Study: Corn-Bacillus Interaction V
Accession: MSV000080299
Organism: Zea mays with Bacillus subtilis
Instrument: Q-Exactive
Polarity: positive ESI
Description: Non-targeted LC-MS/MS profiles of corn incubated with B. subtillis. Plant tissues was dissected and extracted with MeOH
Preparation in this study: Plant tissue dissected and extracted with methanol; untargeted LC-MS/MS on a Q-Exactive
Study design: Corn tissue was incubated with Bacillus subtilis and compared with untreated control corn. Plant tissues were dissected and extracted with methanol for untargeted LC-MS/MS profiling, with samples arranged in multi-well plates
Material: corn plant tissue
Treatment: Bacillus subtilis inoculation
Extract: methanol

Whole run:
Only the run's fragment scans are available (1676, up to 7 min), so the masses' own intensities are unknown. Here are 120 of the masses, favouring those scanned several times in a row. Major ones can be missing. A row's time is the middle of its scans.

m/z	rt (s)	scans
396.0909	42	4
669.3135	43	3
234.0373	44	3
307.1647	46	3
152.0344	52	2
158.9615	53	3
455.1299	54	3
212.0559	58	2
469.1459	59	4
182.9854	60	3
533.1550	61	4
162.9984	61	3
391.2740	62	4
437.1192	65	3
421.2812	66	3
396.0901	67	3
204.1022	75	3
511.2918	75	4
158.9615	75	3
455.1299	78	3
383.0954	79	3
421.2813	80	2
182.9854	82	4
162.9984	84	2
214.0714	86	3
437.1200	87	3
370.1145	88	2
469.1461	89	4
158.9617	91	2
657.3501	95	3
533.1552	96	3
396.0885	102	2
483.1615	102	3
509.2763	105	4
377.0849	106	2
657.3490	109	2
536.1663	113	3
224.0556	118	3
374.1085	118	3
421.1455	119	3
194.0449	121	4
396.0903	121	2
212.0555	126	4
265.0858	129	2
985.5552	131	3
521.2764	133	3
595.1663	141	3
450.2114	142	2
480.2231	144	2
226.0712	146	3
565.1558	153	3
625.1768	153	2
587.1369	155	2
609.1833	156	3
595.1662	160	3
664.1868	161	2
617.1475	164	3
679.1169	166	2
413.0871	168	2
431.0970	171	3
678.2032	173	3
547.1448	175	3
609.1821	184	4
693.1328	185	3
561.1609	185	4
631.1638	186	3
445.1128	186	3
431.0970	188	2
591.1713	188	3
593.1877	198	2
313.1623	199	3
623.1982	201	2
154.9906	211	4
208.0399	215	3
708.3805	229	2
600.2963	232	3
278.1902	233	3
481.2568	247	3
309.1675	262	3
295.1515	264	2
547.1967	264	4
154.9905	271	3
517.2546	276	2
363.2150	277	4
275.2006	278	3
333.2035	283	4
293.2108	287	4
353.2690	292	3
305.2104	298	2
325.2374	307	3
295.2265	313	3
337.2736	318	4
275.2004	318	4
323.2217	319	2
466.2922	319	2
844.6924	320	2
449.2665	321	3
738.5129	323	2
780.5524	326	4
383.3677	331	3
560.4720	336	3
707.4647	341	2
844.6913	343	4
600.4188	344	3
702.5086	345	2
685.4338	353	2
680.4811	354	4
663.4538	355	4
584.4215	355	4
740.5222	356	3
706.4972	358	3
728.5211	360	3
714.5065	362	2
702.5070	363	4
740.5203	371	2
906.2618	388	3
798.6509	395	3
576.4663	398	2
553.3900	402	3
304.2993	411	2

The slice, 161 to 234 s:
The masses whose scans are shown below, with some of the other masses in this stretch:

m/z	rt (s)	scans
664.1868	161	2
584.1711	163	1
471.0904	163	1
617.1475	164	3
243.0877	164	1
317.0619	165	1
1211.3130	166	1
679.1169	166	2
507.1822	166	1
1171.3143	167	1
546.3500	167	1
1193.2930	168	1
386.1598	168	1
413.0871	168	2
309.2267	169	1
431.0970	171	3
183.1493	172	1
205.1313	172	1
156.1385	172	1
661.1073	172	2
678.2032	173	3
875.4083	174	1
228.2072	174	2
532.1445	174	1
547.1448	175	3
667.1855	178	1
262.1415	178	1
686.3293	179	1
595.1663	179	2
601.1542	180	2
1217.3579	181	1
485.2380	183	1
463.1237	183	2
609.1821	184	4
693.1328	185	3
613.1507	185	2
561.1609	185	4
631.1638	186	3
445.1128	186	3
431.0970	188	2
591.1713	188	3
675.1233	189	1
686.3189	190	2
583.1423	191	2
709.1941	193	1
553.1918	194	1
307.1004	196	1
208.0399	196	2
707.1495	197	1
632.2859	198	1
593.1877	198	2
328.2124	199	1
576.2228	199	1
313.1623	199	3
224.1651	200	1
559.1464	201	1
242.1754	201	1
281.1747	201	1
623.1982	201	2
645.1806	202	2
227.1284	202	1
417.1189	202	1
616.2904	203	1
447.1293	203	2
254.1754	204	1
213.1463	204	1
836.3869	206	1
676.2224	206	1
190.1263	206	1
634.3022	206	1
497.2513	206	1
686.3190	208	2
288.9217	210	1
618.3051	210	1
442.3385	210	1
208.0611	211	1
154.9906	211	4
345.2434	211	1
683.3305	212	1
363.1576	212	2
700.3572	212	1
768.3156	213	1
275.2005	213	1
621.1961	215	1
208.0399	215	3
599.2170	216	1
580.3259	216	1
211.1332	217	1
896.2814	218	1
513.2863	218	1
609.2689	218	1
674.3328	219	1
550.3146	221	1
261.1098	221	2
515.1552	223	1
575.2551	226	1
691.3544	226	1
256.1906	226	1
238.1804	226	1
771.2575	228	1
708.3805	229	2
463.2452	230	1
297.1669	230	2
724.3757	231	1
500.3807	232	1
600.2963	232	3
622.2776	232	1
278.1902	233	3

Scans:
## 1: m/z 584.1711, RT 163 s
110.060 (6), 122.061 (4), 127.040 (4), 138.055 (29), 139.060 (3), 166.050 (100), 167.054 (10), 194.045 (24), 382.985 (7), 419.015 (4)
Best ion formula, uncertain: C24H30N3O14+.
Fragment ions:
110.060 C6H8NO+
138.055 C7H8NO2+
166.050 C8H8NO3+
194.045 C9H8NO4+

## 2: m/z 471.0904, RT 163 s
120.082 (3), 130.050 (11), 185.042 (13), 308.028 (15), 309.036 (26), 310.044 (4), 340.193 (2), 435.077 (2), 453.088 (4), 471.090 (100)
Precursor loses C6H10O5 to 309.036. Small ions: 130.050 C5H8NO3+.

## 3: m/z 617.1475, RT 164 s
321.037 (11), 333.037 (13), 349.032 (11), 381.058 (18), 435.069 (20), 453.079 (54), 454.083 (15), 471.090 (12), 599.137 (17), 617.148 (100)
[M+Na]+ of C27H30O15; probably 2''-O-rhamnosylisoorietin, CC1OC(OC2C(c3c(O)cc4oc(-c5ccc(O)c(O)c5)cc(=O)c4c3O)OC(CO)C(O)C2O)C(O)C(O)C1O or a near isomer.
Fragment ions:
321.037 C16H10NaO6+
333.037 C17H10NaO6+
349.032 C17H10NaO7+
381.058 C18H14NaO8+
435.069 C21H16NaO9+
453.079 C21H18NaO10+
471.090 C21H20NaO11+
599.137 C27H28NaO14+ loss of H2O
617.148 C27H30NaO15+ precursor
Structure candidates for C27H30O15 [M+Na]+, most likely first:
2''-O-rhamnosylisoorietin, CC1OC(OC2C(c3c(O)cc4oc(-c5ccc(O)c(O)c5)cc(=O)c4c3O)OC(CO)C(O)C2O)C(O)C(O)C1O 0.33
Orientin 2''-O-rhamnoside, CC1OC(OC2C(c3c(O)cc(O)c4c(=O)cc(-c5ccc(O)c(O)c5)oc34)OC(CO)C(O)C2O)C(O)C(O)C1O 0.04
something else 0.63

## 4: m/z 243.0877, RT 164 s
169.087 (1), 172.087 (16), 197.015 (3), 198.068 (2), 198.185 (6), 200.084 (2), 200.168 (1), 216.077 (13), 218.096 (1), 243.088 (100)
Likely lumichrome, Cc1cc2nc3[nH]c(=O)[nH]c(=O)c3nc2cc1C (C12H10N4O2, [M+H]+). Likely class: Pteridines and derivatives.
Fragment ions:
172.087 C10H10N3+ loss of C2HNO2
216.077 C11H10N3O2+ loss of HCN
243.088 C12H11N4O2+ precursor
Structure candidates for C12H10N4O2 [M+H]+, most likely first:
lumichrome, Cc1cc2nc3[nH]c(=O)[nH]c(=O)c3nc2cc1C 0.88
something else 0.12

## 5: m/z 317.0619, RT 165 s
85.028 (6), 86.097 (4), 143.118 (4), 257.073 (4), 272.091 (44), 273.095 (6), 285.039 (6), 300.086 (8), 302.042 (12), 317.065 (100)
Small ions: 86.097 C5H12N+, 85.028 C4H5O2+.

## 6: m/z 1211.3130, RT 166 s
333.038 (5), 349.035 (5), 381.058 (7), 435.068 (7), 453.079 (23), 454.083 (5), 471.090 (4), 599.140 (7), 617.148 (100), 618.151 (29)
Composition C54H60NaO30+; not identified further. Some main peaks are unassigned, so the spectrum may be mixed.

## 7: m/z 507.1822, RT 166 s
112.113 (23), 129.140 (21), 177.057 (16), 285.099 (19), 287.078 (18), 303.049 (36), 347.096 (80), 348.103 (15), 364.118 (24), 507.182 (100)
No annotation.

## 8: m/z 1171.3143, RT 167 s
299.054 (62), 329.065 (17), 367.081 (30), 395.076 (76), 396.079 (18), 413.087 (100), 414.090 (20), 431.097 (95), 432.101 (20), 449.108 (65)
Composition C54H59O29+; not identified further. This ion alone may not settle the call.
Fragment ions:
299.054 C16H11O6+
329.065 C17H13O7+
367.081 C20H15O7+
395.076 C21H15O8+
413.087 C21H17O9+
431.097 C21H19O10+
449.108 C21H21O11+

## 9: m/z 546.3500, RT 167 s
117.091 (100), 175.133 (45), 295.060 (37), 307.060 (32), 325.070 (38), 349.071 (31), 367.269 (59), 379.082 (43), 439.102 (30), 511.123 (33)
Best ion formula, uncertain: C24H52NO12+. Some main peaks are unassigned, so the spectrum may be mixed.

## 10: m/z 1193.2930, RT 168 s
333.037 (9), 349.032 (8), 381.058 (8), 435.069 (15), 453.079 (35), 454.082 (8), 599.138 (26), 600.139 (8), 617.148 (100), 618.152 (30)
Best ion formula, uncertain: C54H58NaO29+. This ion alone may not settle the call. Some main peaks are unassigned, so the spectrum may be mixed.

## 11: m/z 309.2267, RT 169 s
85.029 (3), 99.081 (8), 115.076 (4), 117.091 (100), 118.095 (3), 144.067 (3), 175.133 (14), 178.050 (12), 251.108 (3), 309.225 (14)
Likely formula C15H32O6 ([M+H]+, ion C15H33O6+). Likely class: Organooxygen compounds. A better scan would help confirm this.
Fragment ions:
99.081 C6H11O+
117.091 C6H13O2+
175.133 C9H19O3+
309.225 C15H33O6+ precursor
Structure candidates for C15H32O6 [M+H]+, most likely first:
PPG (5), CC(O)COC(C)COC(C)COC(C)COC(C)CO 0.20
OCCCOCCCOCCCOCCCOCCCO 0.07
CC(O)COCC(C)OC(C)COCC(C)OC(C)CO 0.03
something else 0.70

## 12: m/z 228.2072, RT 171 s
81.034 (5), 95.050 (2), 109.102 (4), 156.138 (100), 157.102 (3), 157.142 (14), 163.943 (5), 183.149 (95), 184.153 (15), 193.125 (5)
Best ion formula, uncertain: C12H26N3O+. A better scan would help confirm this.
Fragment ions:
81.034 C5H5O+
156.138 C9H18NO+ loss of C3H8N2
183.149 C10H19N2O+ loss of C2H7N

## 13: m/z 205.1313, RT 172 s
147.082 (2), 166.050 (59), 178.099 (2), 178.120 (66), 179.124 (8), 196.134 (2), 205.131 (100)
Best ion formula, uncertain: C10H18N2NaO+.

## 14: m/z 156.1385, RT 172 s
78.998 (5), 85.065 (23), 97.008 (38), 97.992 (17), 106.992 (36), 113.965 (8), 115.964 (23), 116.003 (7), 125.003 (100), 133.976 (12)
Composition C9H18NO+; not identified further. Possibly formed in the source. Some main peaks are unassigned, so the spectrum may be mixed.

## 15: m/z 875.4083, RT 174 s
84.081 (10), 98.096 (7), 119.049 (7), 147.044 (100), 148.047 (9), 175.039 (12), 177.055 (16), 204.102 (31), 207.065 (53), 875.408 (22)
Small ions: 98.096 C6H12N+, 84.081 C5H10N+.

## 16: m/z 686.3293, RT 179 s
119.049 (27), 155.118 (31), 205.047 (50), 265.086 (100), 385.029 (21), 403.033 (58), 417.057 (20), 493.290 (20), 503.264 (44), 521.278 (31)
Small ions: 155.118 C8H15N2O+.

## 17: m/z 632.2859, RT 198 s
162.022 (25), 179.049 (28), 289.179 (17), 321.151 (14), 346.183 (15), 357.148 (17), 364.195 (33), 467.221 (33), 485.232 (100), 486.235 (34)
Likely formula C28H45N3O11S ([M+H]+, ion C28H46N3O11S+). Likely class: Carboxylic acids and derivatives. A better scan would help confirm this.
Fragment ions:
162.022 C5H8NO3S+
289.179 C18H25O3+
321.151 C18H25O3S+
357.148 C16H25N2O5S+
467.221 C23H35N2O6S+
485.232 C23H37N2O7S+

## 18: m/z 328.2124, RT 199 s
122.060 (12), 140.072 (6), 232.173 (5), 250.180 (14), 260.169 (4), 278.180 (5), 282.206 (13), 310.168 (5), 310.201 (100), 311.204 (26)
Best ion formula, uncertain: C17H30NO5+. A better scan would help confirm this.
Fragment ions:
122.060 C7H8NO+
250.180 C15H24NO2+ loss of C2H6O3
282.206 C16H28NO3+ loss of CH2O2
310.201 C17H28NO4+ loss of H2O

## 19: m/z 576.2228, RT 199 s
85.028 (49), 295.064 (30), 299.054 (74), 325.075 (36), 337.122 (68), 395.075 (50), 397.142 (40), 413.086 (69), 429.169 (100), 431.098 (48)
Formula candidates: C32H34NO9+, score 0.41. Small ions: 85.028 C4H5O2+.

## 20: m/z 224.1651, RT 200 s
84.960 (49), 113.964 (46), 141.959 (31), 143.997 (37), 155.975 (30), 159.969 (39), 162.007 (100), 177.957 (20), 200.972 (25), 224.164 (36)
Best ion formula, uncertain: C13H22NO2+. This ion alone may not settle the call. Some main peaks are unassigned, so the spectrum may be mixed.

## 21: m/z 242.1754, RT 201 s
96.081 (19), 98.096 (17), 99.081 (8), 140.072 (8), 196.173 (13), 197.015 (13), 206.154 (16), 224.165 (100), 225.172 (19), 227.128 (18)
Likely formula C13H23NO3 ([M+H]+, ion C13H24NO3+).
Fragment ions:
96.081 C6H10N+
98.096 C6H12N+
99.081 C6H11O+
206.154 C13H20NO+ loss of 2 H2O
224.165 C13H22NO2+ loss of H2O

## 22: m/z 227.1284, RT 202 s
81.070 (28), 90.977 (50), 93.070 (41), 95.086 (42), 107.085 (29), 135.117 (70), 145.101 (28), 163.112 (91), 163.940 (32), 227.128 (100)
Likely formula C12H18O4 ([M+H]+, ion C12H19O4+).
Fragment ions:
81.070 C6H9+
93.070 C7H9+
95.086 C7H11+
107.085 C8H11+
135.117 C10H15+ loss of C2H4O4
145.101 C11H13+
163.112 C11H15O+ loss of CH2O2 + H2O
227.128 C12H19O4+ precursor

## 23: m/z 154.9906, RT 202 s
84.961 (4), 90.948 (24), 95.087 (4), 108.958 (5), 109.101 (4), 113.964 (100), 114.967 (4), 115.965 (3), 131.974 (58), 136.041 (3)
Reads as iron adduct ion (FeC4H7N2O+).

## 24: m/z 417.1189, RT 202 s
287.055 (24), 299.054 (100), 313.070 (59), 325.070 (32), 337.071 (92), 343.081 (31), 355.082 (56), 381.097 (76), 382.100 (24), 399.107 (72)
[M+H]+ of C21H20O9; a weak lead is CC1OC(c2c(O)cc(O)c3c(=O)cc(-c4ccc(O)c(O)c4)oc23)CC(O)C1O or something close to it. Likely class: Flavonoids.
Fragment ions:
287.055 C15H11O6+
299.054 C16H11O6+
313.070 C17H13O6+
325.070 C18H13O6+ loss of C3H8O3
337.071 C19H13O6+
343.081 C18H15O7+ loss of C3H6O2
355.082 C19H15O7+ loss of C2H6O2
381.097 C21H17O7+ loss of 2 H2O
399.107 C21H19O8+ loss of H2O
Structure candidates for C21H20O9 [M+H]+, most likely first:
CC1OC(c2c(O)cc(O)c3c(=O)cc(-c4ccc(O)c(O)c4)oc23)CC(O)C1O 0.13
CC1OC(c2c(O)cc3oc(-c4ccc(O)c(O)c4)cc(=O)c3c2O)CC(O)C1O 0.04
something else 0.83

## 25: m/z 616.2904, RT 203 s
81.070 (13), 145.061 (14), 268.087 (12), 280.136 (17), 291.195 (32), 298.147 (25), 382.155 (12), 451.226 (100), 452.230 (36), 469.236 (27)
Best ion formula, uncertain: C28H46N3O10S+. This ion alone may not settle the call.
Fragment ions:
81.070 C6H9+
145.061 C5H9N2O3+
268.087 C18H10N3+
280.136 C15H22NO2S+
291.195 C18H27O3+
298.147 C15H24NO3S+
382.155 C18H26N2O5S+•
451.226 C23H35N2O5S+
469.236 C23H37N2O6S+

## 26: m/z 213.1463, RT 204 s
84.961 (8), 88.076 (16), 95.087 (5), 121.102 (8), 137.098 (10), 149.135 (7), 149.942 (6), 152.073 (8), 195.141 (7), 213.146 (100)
Not annotated.

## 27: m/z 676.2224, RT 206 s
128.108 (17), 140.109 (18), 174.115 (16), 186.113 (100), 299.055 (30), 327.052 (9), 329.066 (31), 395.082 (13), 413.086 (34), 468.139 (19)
Best ion formula, uncertain: C32H38NO15+.
Fragment ions:
186.113 C9H16NO3+
299.055 C16H11O6+
327.052 C17H11O7+
329.066 C17H13O7+
395.082 C14H19O13+
413.086 C21H17O9+

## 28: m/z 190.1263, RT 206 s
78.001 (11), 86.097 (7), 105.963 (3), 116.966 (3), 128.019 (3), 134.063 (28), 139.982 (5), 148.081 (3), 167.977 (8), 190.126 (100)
Best ion formula, uncertain: C9H20NOS+.
Fragment ions:
78.001 CH4NOS+
86.097 C5H12N+
134.063 C5H12NOS+ loss of C4H8
190.126 C9H20NOS+ precursor

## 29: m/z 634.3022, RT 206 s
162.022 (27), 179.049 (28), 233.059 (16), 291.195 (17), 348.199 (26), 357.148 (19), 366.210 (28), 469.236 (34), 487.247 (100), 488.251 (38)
Likely formula C28H47N3O11S ([M+H]+, ion C28H48N3O11S+).
Fragment ions:
162.022 C5H8NO3S+
291.195 C18H27O3+
348.199 C20H30NO2S+
357.148 C16H25N2O5S+
366.210 C20H32NO3S+
487.247 C23H39N2O7S+
Structure candidates for C28H47N3O11S [M+H]+, most likely first:
CCCCCC(O)C=CC1C(SCC(NC(=O)CCC(N)C(=O)O)C(=O)NCC(=O)O)CC(O)C1CC(O)CCC(=O)O (in silico) 0.15
something else 0.85

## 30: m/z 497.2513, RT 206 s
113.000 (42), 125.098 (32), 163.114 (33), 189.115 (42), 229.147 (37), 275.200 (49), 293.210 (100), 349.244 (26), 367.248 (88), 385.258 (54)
No confident match or formula.

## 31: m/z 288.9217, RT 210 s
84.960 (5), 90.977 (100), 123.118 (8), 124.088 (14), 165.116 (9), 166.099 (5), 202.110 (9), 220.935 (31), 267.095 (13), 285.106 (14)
Reads as inorganic or metal-containing ion. A better scan would help confirm this.

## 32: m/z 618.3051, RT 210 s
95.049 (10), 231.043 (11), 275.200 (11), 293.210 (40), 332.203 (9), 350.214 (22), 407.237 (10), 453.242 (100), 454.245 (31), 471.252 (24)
Best ion formula, uncertain: C28H48N3O10S+.
Fragment ions:
95.049 C6H7O+
275.200 C18H27O2+
293.210 C18H29O3+
332.203 C20H30NOS+
350.214 C20H32NO2S+
471.252 C23H39N2O6S+
Structure candidates for C28H47N3O10S [M+H]+, most likely first:
CCCCCC(O)C(C=CC(=O)CCCCCCCC(=O)O)SCC(NC(=O)CCC(N)C(=O)O)C(=O)NCC(=O)O (in silico) 0.13
something else 0.87

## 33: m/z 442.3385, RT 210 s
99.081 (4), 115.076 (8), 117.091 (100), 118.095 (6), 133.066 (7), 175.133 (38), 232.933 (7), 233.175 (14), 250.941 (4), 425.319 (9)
[M+NH4]+ of C21H44O8; a weak lead is PPG (7), CC(O)COC(C)COC(C)COC(C)COC(C)COC(C)COC(C)CO or something close to it. This ion alone may not settle the call.
Fragment ions:
117.091 C6H13O2+
175.133 C9H19O3+
233.175 C12H25O4+

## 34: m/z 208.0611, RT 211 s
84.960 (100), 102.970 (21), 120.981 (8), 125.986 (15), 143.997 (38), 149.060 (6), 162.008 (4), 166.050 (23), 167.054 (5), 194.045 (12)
Reads as calcium adduct ion (CaC4H14N3O4+).

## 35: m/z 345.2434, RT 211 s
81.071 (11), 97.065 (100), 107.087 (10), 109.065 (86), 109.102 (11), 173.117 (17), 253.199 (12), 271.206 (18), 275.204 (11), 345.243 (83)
[M+H]+ of C22H32O3; best candidate, uncertain: 3-oxo-23,24-bisnor-4-cholenoate, CC(C(=O)O)C1CCC2C3CCC4=CC(=O)CCC4(C)C3CCC12C. Likely class: Steroids and steroid derivatives.
Fragment ions:
81.071 C6H9+
97.065 C6H9O+
107.087 C8H11+
109.065 C7H9O+
173.117 C9H17O3+
271.206 C19H27O+ loss of C3H6O2
345.243 C22H33O3+ precursor
Structure candidates for C22H32O3 [M+H]+, most likely first:
3-oxo-23,24-bisnor-4-cholenoate, CC(C(=O)O)C1CCC2C3CCC4=CC(=O)CCC4(C)C3CCC12C 0.54
CC(O)(C=O)C1CCC2C3CCC4=CC(=O)CCC4(C)C3CCC21C 0.06
Testosterone propionate, CCC(=O)OC1CCC2C3CC=C4CC(=O)CCC4(C)C3CCC12C 0.04
something else 0.36

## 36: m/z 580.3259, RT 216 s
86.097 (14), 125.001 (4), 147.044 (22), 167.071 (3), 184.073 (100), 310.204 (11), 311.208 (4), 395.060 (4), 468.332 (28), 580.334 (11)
Formula candidates: C27H51NO10P+, score 0.48. Small ions: 86.097 C5H12N+.

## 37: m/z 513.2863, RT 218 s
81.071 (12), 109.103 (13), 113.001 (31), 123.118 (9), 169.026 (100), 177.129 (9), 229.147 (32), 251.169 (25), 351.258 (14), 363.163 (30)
Small ions: 81.071 C6H9+.

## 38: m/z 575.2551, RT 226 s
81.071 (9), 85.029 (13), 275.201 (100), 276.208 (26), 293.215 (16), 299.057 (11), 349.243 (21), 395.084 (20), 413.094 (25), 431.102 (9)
Small ions: 85.029 C4H5O2+, 81.071 C6H9+.

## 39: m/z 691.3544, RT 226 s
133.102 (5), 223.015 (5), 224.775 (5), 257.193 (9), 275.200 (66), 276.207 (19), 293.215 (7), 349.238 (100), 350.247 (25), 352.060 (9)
Composition C33H55O15+; not identified further. Likely class: Fatty Acyls.
Fragment ions:
133.102 C10H13+
275.200 C18H27O2+
276.207 C18H28O2+•
349.238 C21H33O4+
350.247 C21H34O4+•

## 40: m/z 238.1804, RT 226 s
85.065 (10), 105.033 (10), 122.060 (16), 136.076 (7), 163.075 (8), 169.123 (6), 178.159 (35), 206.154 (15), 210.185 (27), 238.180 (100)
Best ion formula, uncertain: C14H24NO2+.
Fragment ions:
85.065 C5H9O+
105.033 C7H5O+
122.060 C7H8NO+
136.076 C8H10NO+
169.123 C10H17O2+ loss of C4H7N
178.159 C12H20N+ loss of C2H4O2
206.154 C13H20NO+ loss of CH4O
210.185 C13H24NO+ loss of CO
238.180 C14H24NO2+ precursor

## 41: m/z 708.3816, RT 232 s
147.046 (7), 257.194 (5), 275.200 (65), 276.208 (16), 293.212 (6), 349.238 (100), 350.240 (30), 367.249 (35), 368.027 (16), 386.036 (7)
Likely formula C33H54O15 ([M+NH4]+, ion C33H58NO15+). Likely class: Fatty Acyls.
Fragment ions:
275.200 C18H27O2+
276.208 C18H28O2+•
293.212 C18H29O3+
349.238 C21H33O4+
367.249 C21H35O5+
368.027 C14H10NO11+
386.036 C14H12NO12+
Structure candidates for C33H54O15 [M+NH4]+, most likely first:
CCC=CCC1C(=O)C=CC1CCCCCCCC(=O)OC(CO)COC1OC(COC2OC(CO)C(O)C(O)C2O)C(O)C(O)C1O 0.11
CCC=CCC1C(=O)C=CC1CCCCCCCC(=O)OCC(O)COC1OC(COC2OC(CO)C(O)C(O)C2O)C(O)C(O)C1O (in silico) 0.04
something else 0.85

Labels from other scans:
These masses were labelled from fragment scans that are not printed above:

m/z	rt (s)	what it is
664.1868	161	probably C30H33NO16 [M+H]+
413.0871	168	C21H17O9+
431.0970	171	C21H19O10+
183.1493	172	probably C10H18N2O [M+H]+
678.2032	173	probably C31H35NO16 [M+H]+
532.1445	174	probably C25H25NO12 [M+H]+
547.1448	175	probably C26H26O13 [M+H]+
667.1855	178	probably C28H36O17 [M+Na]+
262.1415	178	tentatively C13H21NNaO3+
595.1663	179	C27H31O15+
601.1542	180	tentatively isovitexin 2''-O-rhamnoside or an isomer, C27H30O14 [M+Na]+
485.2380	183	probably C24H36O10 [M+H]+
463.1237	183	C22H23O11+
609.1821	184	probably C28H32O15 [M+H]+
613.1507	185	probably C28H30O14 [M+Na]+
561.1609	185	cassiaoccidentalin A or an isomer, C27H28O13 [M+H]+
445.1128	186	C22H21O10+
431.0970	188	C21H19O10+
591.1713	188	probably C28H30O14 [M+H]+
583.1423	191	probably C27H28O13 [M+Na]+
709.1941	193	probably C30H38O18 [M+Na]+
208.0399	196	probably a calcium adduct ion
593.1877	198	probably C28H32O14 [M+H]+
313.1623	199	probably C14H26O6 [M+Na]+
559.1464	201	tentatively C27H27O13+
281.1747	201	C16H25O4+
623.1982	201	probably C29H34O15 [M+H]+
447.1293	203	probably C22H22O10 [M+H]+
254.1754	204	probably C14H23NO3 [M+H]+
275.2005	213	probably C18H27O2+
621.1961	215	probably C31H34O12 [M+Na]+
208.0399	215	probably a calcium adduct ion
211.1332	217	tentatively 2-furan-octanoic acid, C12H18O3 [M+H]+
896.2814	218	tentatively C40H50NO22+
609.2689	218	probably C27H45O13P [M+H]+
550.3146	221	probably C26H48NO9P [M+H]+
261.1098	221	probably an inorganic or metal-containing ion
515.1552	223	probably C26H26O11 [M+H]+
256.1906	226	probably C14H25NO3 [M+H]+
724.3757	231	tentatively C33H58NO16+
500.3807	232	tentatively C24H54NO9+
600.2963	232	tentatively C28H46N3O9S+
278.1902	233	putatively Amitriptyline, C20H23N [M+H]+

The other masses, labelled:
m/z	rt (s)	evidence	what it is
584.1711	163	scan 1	tentatively C24H30N3O14+
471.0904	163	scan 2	unknown
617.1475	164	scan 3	likely 2''-O-rhamnosylisoorietin or an isomer, C27H30O15 [M+Na]+
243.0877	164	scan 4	likely lumichrome, C12H10N4O2 [M+H]+
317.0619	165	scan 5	unknown
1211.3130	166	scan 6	probably C54H60NaO30+ (the spectrum may be mixed)
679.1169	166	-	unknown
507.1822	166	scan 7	unknown
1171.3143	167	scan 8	probably C54H59O29+
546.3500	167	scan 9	tentatively C24H52NO12+ (the spectrum may be mixed)
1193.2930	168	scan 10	tentatively C54H58NaO29+ (the spectrum may be mixed)
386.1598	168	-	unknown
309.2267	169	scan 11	probably C15H32O6 [M+H]+
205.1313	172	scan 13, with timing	probably [M+Na]+ of the molecule that gives 183.1493 (C10H18N2O)
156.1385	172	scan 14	probably C9H18NO+ (the spectrum may be mixed)
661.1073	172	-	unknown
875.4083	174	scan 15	unknown
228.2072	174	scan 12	tentatively C12H26N3O+
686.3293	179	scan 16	unknown
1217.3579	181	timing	probably [2M+H]+ of the molecule that gives 609.1821 (C28H32O15)
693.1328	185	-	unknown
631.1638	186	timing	probably [M+Na]+ of the molecule that gives 609.1821 (C28H32O15)
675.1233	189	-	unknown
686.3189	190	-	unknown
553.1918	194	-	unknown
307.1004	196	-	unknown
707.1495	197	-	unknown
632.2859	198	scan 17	probably C28H45N3O11S [M+H]+
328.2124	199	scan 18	tentatively C17H30NO5+
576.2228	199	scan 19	unknown
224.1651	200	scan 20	tentatively C13H22NO2+ (the spectrum may be mixed)
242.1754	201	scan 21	probably C13H23NO3 [M+H]+
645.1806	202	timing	probably [M+Na]+ of the molecule that gives 623.1982 (C29H34O15)
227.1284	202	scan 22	probably C12H18O4 [M+H]+
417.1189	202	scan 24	tentatively CC1OC(c2c(O)cc(O)c3c(=O)cc(-c4ccc(O)c(O)c4)oc23)CC(O)C1O or an isomer, C21H20O9 [M+H]+
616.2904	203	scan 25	tentatively C28H46N3O10S+
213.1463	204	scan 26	unknown
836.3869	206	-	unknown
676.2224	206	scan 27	tentatively C32H38NO15+
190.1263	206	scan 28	tentatively C9H20NOS+
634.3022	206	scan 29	probably C28H47N3O11S [M+H]+
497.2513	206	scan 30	unknown
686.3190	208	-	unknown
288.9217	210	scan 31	probably an inorganic or metal-containing ion
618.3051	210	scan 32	tentatively C28H48N3O10S+
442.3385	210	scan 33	tentatively PPG (7) or an isomer, C21H44O8 [M+NH4]+, usually a lab contaminant
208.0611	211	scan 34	probably a calcium adduct ion
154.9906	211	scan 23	probably an iron adduct ion
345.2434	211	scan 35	tentatively 3-oxo-23,24-bisnor-4-cholenoate, C22H32O3 [M+H]+
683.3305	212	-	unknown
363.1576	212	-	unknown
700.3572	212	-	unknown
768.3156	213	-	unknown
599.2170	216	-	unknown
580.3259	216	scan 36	unknown
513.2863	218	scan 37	unknown
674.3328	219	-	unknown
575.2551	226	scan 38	unknown
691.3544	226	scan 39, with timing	probably [M+H]+ of the molecule that gives 708.3805 (C33H54O15)
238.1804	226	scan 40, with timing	probably [M+H-H2O]+ of the molecule that gives 256.1906 (C14H25NO3)
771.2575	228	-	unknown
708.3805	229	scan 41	probably C33H54O15 [M+NH4]+
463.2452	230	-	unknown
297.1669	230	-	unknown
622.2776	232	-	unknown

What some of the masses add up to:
- At 172 s, 2 masses probably come from one molecule, C10H18N2O: 183.1493 [M+H]+ and 205.1313 [M+Na]+.
- At 184 s, 3 masses probably come from one molecule, C28H32O15: 609.1821 [M+H]+, 631.1638 [M+Na]+ and 1217.3579 [2M+H]+.
- At 201 s, 2 masses probably come from one molecule, C29H34O15: 623.1982 [M+H]+ and 645.1806 [M+Na]+.
- At 226 s, 2 masses probably come from one molecule, C14H25NO3: 256.1906 [M+H]+ and 238.1804 [M+H-H2O]+.
- At 229 s, 2 masses probably come from one molecule, C33H54O15: 708.3805 [M+NH4]+ and 691.3544 [M+H]+.